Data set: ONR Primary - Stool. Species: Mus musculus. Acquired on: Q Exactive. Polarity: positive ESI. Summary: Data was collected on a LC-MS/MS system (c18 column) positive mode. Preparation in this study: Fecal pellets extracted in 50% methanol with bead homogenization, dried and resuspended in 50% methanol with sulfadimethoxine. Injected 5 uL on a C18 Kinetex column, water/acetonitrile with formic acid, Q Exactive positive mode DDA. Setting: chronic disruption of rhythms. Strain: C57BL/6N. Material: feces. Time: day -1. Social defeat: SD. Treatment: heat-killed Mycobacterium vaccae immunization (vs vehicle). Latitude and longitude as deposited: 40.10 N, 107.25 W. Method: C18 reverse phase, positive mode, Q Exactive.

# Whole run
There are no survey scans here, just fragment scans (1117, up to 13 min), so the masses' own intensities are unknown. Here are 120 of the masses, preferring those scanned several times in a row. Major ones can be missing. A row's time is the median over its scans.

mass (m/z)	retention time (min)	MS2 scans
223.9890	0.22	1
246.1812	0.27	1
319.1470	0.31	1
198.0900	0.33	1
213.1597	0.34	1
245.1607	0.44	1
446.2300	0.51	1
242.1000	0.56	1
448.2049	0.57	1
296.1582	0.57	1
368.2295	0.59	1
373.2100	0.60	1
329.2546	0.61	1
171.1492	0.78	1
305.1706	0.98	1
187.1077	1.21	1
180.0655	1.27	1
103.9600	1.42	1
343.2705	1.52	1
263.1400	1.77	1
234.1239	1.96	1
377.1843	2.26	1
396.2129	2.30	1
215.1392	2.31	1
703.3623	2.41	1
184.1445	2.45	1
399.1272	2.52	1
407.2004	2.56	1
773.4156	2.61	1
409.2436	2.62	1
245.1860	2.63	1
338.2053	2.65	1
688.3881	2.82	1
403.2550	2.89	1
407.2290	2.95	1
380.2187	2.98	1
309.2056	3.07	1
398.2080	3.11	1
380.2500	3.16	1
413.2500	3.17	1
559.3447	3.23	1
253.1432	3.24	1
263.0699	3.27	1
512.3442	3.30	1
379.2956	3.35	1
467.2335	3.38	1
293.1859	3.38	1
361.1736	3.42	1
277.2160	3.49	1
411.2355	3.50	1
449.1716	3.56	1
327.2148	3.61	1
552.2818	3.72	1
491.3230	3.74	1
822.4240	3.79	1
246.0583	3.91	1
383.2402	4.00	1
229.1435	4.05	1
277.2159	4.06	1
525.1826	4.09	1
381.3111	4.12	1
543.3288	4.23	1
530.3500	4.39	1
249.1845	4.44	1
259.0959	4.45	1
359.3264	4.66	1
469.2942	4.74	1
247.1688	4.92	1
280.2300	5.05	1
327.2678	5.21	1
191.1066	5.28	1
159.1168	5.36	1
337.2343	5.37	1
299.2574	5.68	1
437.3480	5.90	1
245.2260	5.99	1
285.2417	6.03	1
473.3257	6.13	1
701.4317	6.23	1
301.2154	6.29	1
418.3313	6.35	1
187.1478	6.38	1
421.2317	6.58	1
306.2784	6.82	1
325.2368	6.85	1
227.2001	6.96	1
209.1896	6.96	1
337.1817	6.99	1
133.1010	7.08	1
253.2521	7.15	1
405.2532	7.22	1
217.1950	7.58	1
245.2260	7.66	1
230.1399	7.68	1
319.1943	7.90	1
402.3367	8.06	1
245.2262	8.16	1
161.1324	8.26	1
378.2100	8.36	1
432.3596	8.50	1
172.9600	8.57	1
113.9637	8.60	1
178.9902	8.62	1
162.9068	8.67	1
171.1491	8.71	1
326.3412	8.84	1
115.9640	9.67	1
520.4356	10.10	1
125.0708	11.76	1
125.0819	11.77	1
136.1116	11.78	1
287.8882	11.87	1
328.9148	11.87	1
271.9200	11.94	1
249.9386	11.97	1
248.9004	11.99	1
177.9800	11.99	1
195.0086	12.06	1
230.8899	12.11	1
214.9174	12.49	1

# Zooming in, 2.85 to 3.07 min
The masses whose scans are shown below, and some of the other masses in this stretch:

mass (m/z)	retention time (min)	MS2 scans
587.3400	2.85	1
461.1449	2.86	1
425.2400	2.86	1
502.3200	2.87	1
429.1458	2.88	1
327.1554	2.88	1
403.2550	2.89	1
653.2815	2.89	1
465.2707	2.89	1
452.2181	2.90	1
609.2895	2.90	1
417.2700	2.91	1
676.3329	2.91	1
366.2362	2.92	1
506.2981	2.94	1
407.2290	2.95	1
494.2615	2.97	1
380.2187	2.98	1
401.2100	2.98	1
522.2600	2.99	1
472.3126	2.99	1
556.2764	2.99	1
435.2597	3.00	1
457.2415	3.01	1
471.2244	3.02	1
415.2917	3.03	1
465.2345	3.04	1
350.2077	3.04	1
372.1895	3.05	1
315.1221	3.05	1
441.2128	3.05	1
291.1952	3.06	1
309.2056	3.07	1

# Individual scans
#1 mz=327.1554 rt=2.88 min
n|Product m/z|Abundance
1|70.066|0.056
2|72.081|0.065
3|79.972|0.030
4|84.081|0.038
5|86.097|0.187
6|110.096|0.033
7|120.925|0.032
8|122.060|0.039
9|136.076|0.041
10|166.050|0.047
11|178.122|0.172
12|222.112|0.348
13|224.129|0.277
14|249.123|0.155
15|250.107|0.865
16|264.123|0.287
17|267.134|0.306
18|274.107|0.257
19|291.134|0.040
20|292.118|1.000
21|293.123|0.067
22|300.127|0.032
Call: Tentative composition C15H23N2O6+.
Fragment ions: 70.066 = C4H8N+; 72.081 = C4H10N+; 86.097 = C5H12N+; 136.076 = C8H10NO+; 166.050 = C8H8NO3+; 178.122 = C11H16NO+; 222.112 = C12H16NO3+; 224.129 = C12H18NO3+; 249.123 = C13H17N2O3+; 250.107 = C13H16NO4+; 264.123 = C14H18NO4+; 267.134 = C13H19N2O4+; 274.107 = C15H16NO4+; 291.134 = C15H19N2O4+; 292.118 = C15H18NO5+

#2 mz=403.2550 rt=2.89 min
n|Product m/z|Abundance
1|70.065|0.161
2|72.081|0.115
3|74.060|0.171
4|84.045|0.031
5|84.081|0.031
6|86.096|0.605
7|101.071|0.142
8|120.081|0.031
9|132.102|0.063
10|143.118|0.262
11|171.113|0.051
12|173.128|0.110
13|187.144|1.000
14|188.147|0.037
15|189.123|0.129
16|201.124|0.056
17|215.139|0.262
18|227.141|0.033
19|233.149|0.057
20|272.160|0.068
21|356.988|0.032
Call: Ion C18H35N4O6+, likely [M+H]+ of C18H34N4O6; structure open.
Fragment ions: 70.065 = C4H8N+; 72.081 = C4H10N+; 74.060 = C3H8NO+; 86.096 = C5H12N+; 101.071 = C4H9N2O+; 132.102 = C6H14NO2+; 143.118 = C7H15N2O+; 171.113 = C8H15N2O2+; 173.128 = C8H17N2O2+; 187.144 = C9H19N2O2+; 189.123 = C8H17N2O3+; 201.124 = C9H17N2O3+; 215.139 = C10H19N2O3+; 233.149 = C10H21N2O4+; 272.160 = C12H22N3O4+

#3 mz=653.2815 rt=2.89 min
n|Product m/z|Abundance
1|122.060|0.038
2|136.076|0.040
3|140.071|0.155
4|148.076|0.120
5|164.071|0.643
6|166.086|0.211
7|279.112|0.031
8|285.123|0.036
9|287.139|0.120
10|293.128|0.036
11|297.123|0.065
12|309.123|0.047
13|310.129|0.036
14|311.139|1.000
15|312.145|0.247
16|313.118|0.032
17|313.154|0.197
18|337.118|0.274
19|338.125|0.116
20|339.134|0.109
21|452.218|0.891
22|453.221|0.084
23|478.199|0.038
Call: Formula C36H39F3N2O6 ([M+H]+), rings plus double bonds: 17. No structure assigned.
Fragment ions: 136.076 = C8H10NO+; 140.071 = C7H10NO2+; 148.076 = C9H10NO+; 164.071 = C9H10NO2+; 166.086 = C9H12NO2+; 309.123 = C18H17N2O3+; 311.139 = C18H19N2O3+; 312.145 = C15H22NO6+; 338.125 = C19H18N2O4+•

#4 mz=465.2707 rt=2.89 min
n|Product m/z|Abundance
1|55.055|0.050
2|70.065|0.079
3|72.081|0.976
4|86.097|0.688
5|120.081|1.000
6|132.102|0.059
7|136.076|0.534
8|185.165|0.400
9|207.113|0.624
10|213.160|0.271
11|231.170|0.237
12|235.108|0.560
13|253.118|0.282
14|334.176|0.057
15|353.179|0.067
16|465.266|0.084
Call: Ion C23H37N4O6+, likely [M+H]+ of C23H36N4O6; structure open. Class: Polypeptides.
Candidates for C23H36N4O6 [M+H]+, with the chance of each: CC(C)CC(NC(=O)C(N)C(C)C)C(=O)NC(Cc1ccccc1)C(=O)NC(CO)C(=O)O (in silico), p=0.13; CCC(C)C(NC(=O)C(N)C(C)C)C(=O)NC(Cc1ccccc1)C(=O)NC(CO)C(=O)O (in silico), p=0.05; other, p=0.82
Fragment ions: 55.055 = C4H7+; 70.065 = C4H8N+; 72.081 = C4H10N+; 86.097 = C5H12N+; 120.081 = C8H10N+; 132.102 = C6H14NO2+; 136.076 = C8H10NO+; 185.165 = C10H21N2O+; 207.113 = C11H15N2O2+; 213.160 = C11H21N2O2+; 231.170 = C11H23N2O3+; 235.108 = C12H15N2O3+; 253.118 = C12H17N2O4+; 334.176 = C17H24N3O4+; 465.266 = precursor

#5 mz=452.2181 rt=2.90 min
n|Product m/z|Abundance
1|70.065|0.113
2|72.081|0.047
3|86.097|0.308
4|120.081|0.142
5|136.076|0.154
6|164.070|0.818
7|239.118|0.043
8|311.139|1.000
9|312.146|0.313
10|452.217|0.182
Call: Formula candidates: C25H30N3O5+, score 0.69. The first would be C25H29N3O5 as [M+H]+. If C25H30N3O5+: fragment formulas: 311.139 C18H19N2O3+, 239.118 C15H15N2O+, 164.070 C9H10NO2+, 136.076 C8H10NO+, 120.081 C8H10N+, 86.097 C5H12N+, 72.081 C4H10N+, 70.065 C4H8N+. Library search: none.

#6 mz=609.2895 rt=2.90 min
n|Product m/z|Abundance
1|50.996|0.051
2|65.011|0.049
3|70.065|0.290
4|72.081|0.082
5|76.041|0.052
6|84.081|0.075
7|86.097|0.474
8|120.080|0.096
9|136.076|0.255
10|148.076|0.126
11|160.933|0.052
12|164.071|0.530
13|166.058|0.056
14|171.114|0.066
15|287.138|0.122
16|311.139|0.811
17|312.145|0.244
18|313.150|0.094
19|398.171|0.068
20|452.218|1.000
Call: Fragments with one fitting formula: 136.076 C8H10NO+, 120.080 C8H10N+, 86.097 C5H12N+, 84.081 C5H10N+, 72.081 C4H10N+, 70.065 C4H8N+. Often a marker: 136.076 (tyrosine immonium), 86.097 (leucine or isoleucine immonium), 70.065 (proline immonium); isomers are possible. No confident formula. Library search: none.

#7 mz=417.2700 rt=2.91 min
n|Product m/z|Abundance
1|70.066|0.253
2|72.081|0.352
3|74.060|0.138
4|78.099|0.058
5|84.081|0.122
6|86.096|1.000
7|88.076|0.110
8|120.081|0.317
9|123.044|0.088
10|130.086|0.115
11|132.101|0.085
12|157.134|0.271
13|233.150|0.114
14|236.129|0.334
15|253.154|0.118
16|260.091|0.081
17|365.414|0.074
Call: Fragments with one fitting formula: 157.134 C8H17N2O+, 130.086 C6H12NO2+, 123.044 C7H7O2+, 120.081 C8H10N+, 88.076 C4H10NO+, 86.096 C5H12N+, 84.081 C5H10N+, 74.060 C3H8NO+, 72.081 C4H10N+, 70.066 C4H8N+. Often a marker: 120.081 (phenylalanine immonium), 86.096 (leucine or isoleucine immonium), 70.066 (proline immonium); isomers are possible. Formula candidates: C19H37N4O6+, score 0.26. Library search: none.

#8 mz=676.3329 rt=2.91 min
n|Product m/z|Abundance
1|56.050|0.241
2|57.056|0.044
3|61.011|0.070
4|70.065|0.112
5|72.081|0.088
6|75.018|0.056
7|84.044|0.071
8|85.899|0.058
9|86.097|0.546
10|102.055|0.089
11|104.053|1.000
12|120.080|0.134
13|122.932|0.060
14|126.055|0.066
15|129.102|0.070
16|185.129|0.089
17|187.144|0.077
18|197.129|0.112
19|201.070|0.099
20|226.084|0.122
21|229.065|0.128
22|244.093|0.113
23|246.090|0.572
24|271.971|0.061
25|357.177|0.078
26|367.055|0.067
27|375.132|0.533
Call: Ion C28H50N7O10S+, likely [M+H]+ of C28H49N7O10S; structure open.
Fragment ions: 56.050 = C3H6N+; 61.011 = C2H5S+; 70.065 = C4H8N+; 72.081 = C4H10N+; 84.044 = C4H6NO+; 86.097 = C5H12N+; 102.055 = C4H8NO2+; 104.053 = C4H10NS+; 120.080 = C8H10N+; 126.055 = C6H8NO2+; 129.102 = C6H13N2O+; 185.129 = C9H17N2O2+; 187.144 = C9H19N2O2+; 197.129 = C10H17N2O2+; 226.084 = C10H8N7+; 244.093 = C9H14N3O5+; 357.177 = C15H25N4O6+

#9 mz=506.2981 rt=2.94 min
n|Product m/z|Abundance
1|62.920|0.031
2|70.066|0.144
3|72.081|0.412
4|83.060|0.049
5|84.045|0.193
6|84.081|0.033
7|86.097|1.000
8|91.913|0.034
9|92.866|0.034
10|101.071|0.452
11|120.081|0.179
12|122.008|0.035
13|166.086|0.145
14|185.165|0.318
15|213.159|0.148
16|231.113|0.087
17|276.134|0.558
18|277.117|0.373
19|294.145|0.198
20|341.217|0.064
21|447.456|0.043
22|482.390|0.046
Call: Ion C25H40N5O6+, likely [M+H]+ of C25H39N5O6; structure open. Class: Polypeptides.
Candidates for C25H39N5O6 [M+H]+, with the chance of each: CCC(C)C(N)C(=O)NC(C(=O)NC(CCC(N)=O)C(=O)NC(Cc1ccccc1)C(=O)O)C(C)C (in silico), p=0.20; other, p=0.80
Fragment ions: 70.066 = C4H8N+; 72.081 = C4H10N+; 83.060 = C4H7N2+; 84.045 = C4H6NO+; 86.097 = C5H12N+; 101.071 = C4H9N2O+; 120.081 = C8H10N+; 166.086 = C9H12NO2+; 185.165 = C10H21N2O+; 213.159 = C11H21N2O2+; 231.113 = C13H15N2O2+; 276.134 = C14H18N3O3+; 294.145 = C14H20N3O4+

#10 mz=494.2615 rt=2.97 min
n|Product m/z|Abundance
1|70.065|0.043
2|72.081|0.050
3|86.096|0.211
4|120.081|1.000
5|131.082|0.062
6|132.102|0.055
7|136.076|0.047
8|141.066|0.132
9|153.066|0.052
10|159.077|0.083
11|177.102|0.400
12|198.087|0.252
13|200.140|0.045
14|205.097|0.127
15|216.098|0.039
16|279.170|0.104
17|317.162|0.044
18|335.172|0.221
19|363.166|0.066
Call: Ion C23H36N5O7+, likely [M+H]+ of C23H35N5O7; structure open. Class: Polypeptides.
Fragment ions: 70.065 = C4H8N+; 72.081 = C4H10N+; 86.096 = C5H12N+; 120.081 = C8H10N+; 131.082 = C5H11N2O2+; 132.102 = C6H14NO2+; 136.076 = C8H10NO+; 141.066 = C6H9N2O2+; 153.066 = C7H9N2O2+; 159.077 = C6H11N2O3+; 177.102 = C10H13N2O+; 198.087 = C8H12N3O3+; 200.140 = C9H18N3O2+; 205.097 = C11H13N2O2+; 279.170 = C15H23N2O3+; 335.172 = C16H23N4O4+; 363.166 = C17H23N4O5+

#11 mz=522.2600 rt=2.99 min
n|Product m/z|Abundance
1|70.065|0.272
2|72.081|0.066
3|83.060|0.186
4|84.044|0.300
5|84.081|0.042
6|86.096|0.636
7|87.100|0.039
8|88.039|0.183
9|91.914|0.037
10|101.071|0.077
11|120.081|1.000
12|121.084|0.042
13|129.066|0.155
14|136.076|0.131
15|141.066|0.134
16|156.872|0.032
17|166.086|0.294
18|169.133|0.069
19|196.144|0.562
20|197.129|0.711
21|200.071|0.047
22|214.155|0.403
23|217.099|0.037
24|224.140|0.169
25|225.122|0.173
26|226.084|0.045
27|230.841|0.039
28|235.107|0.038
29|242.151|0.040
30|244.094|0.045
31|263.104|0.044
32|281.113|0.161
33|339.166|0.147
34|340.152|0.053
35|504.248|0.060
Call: Fragments with one fitting formula: 141.066 C6H9N2O2+, 136.076 C8H10NO+, 129.066 C5H9N2O2+, 120.081 C8H10N+, 101.071 C4H9N2O+, 88.039 C3H6NO2+, 86.096 C5H12N+, 84.044 C4H6NO+, 83.060 C4H7N2+, 72.081 C4H10N+, 70.065 C4H8N+. Often a marker: 120.081 (phenylalanine immonium), 86.096 (leucine or isoleucine immonium), 84.044 (glutamate or glutamine fragment); isomers are possible. Formula candidates: C29H36N3O6+, score 0.25. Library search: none.

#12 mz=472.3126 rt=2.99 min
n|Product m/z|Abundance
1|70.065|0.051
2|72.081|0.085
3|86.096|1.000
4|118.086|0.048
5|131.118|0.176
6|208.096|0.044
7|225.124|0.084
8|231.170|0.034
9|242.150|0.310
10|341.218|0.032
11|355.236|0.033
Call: Ion C22H42N5O6+, likely [M+H]+ of C22H41N5O6; structure open.
Fragment ions: 70.065 = C4H8N+; 72.081 = C4H10N+; 86.096 = C5H12N+; 118.086 = C5H12NO2+; 131.118 = C6H15N2O+; 208.096 = C11H14NO3+; 225.124 = C11H17N2O3+; 242.150 = C11H20N3O3+

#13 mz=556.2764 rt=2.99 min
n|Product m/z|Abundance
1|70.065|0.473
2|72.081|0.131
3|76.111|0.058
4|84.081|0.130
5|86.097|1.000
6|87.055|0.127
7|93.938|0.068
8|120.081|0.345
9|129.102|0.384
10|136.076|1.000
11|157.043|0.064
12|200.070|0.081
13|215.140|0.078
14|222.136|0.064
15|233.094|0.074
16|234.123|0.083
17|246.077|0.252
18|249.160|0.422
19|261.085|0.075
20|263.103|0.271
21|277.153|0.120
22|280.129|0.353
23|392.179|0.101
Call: Ion C28H38N5O7+, likely [M+H]+ of C28H37N5O7; structure open. Class: Polypeptides.
Candidates for C28H37N5O7 [M+H]+, with the chance of each: CCC(C)C(N)C(=O)NC(Cc1ccc(O)cc1)C(=O)NC(CC(N)=O)C(=O)NC(Cc1ccccc1)C(=O)O (in silico), p=0.12; other, p=0.88
Fragment ions: 70.065 = C4H8N+; 72.081 = C4H10N+; 84.081 = C5H10N+; 86.097 = C5H12N+; 87.055 = C3H7N2O+; 120.081 = C8H10N+; 129.102 = C6H13N2O+; 136.076 = C8H10NO+; 200.070 = C12H10NO2+; 215.140 = C10H19N2O3+; 234.123 = C12H16N3O2+; 249.160 = C14H21N2O2+; 263.103 = C13H15N2O4+; 280.129 = C13H18N3O4+

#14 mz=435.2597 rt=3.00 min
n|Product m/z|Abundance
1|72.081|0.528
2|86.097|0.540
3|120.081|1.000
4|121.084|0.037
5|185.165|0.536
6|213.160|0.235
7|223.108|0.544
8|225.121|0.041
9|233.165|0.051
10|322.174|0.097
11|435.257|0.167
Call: Ion C22H35N4O5+, likely [M+H]+ of C22H34N4O5; structure open. Class: Polypeptides.
Candidates for C22H34N4O5 [M+H]+, with the chance of each: CC(C)CC(NC(=O)C(N)C(C)C)C(=O)NC(Cc1ccccc1)C(=O)NCC(=O)O (in silico), p=0.12; CCC(C)C(NC(=O)C(N)C(C)C)C(=O)NC(Cc1ccccc1)C(=O)NCC(=O)O (in silico), p=0.03; other, p=0.85
Fragment ions: 72.081 = C4H10N+; 86.097 = C5H12N+; 120.081 = C8H10N+; 185.165 = C10H21N2O+; 213.160 = C11H21N2O2+; 223.108 = C11H15N2O3+; 233.165 = C14H21N2O+; 435.257 = precursor

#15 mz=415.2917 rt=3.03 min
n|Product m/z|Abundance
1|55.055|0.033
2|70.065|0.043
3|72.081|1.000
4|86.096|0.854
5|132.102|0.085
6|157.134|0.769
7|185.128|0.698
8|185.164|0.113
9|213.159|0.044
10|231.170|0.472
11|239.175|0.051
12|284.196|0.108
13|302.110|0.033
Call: Ion C20H39N4O5+, likely [M+H]+ of C20H38N4O5; structure open.
Candidates for C20H38N4O5 [M+H]+, with the chance of each: CCC(C)C(NC(=O)C(NC(=O)C(NC(=O)C(C)N)C(C)CC)C(C)C)C(=O)O (in silico), p=0.07; CCC(C)C(NC(=O)C(C)N)C(=O)NC(C(=O)NC(CC(C)C)C(=O)O)C(C)C (in silico), p=0.03; other, p=0.90
Fragment ions: 70.065 = C4H8N+; 72.081 = C4H10N+; 86.096 = C5H12N+; 132.102 = C6H14NO2+; 157.134 = C8H17N2O+; 185.128 = C9H17N2O2+; 185.164 = C10H21N2O+; 213.159 = C11H21N2O2+; 231.170 = C11H23N2O3+; 239.175 = C13H23N2O2+; 284.196 = C14H26N3O3+

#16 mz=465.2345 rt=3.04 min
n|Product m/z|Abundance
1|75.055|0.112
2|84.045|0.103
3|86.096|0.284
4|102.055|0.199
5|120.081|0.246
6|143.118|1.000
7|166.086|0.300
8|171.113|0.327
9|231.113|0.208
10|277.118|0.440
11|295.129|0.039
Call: Ion C22H33N4O7+, likely [M+H]+ of C22H32N4O7; structure open. Class: Polypeptides.
Candidates for C22H32N4O7 [M+H]+, with the chance of each: CCC(C)C(NC(=O)CN)C(=O)NC(CCC(=O)O)C(=O)NC(Cc1ccccc1)C(=O)O (in silico), p=0.06; CC(C)CC(NC(=O)CN)C(=O)NC(CCC(=O)O)C(=O)NC(Cc1ccccc1)C(=O)O (in silico), p=0.04; other, p=0.90
Fragment ions: 75.055 = C2H7N2O+; 84.045 = C4H6NO+; 86.096 = C5H12N+; 102.055 = C4H8NO2+; 120.081 = C8H10N+; 143.118 = C7H15N2O+; 166.086 = C9H12NO2+; 171.113 = C8H15N2O2+; 231.113 = C13H15N2O2+; 277.118 = C14H17N2O4+

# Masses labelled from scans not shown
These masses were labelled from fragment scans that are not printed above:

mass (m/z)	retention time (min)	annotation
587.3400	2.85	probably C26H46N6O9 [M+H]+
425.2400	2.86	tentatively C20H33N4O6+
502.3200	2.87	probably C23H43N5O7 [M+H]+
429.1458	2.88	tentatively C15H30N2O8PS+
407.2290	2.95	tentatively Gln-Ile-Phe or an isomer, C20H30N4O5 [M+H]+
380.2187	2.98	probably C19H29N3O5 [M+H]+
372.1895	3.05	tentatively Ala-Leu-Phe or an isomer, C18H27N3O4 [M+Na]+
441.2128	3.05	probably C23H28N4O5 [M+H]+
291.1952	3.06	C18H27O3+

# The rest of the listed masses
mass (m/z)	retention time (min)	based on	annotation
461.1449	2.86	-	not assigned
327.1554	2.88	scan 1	tentatively C15H23N2O6+
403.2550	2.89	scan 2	probably C18H34N4O6 [M+H]+
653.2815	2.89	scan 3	probably C36H39F3N2O6 [M+H]+
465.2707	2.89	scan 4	probably C23H36N4O6 [M+H]+
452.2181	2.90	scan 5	not assigned
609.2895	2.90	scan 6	not assigned
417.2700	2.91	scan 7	not assigned
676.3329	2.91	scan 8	probably C28H49N7O10S [M+H]+
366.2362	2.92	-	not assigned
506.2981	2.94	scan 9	probably C25H39N5O6 [M+H]+
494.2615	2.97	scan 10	probably C23H35N5O7 [M+H]+
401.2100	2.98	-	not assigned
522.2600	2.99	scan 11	not assigned
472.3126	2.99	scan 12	probably C22H41N5O6 [M+H]+
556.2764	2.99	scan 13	probably C28H37N5O7 [M+H]+
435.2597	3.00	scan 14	probably C22H34N4O5 [M+H]+
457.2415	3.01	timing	probably [M+Na]+ of the molecule that gives 435.2597 (C22H34N4O5)
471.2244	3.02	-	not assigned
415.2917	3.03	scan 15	probably C20H38N4O5 [M+H]+
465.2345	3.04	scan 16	probably C22H32N4O7 [M+H]+
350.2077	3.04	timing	probably [M+H]+ of the molecule that gives 372.1895 (tentatively Ala-Leu-Phe or an isomer)
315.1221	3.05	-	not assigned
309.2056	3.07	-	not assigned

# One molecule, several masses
- At 3.00 min, 2 masses probably come from one molecule, C22H34N4O5: 435.2597 [M+H]+ and 457.2415 [M+Na]+.
- At 3.05 min, 2 masses probably come from one molecule, tentatively Ala-Leu-Phe or an isomer (C18H27N3O4): 372.1895 [M+Na]+ and 350.2077 [M+H]+.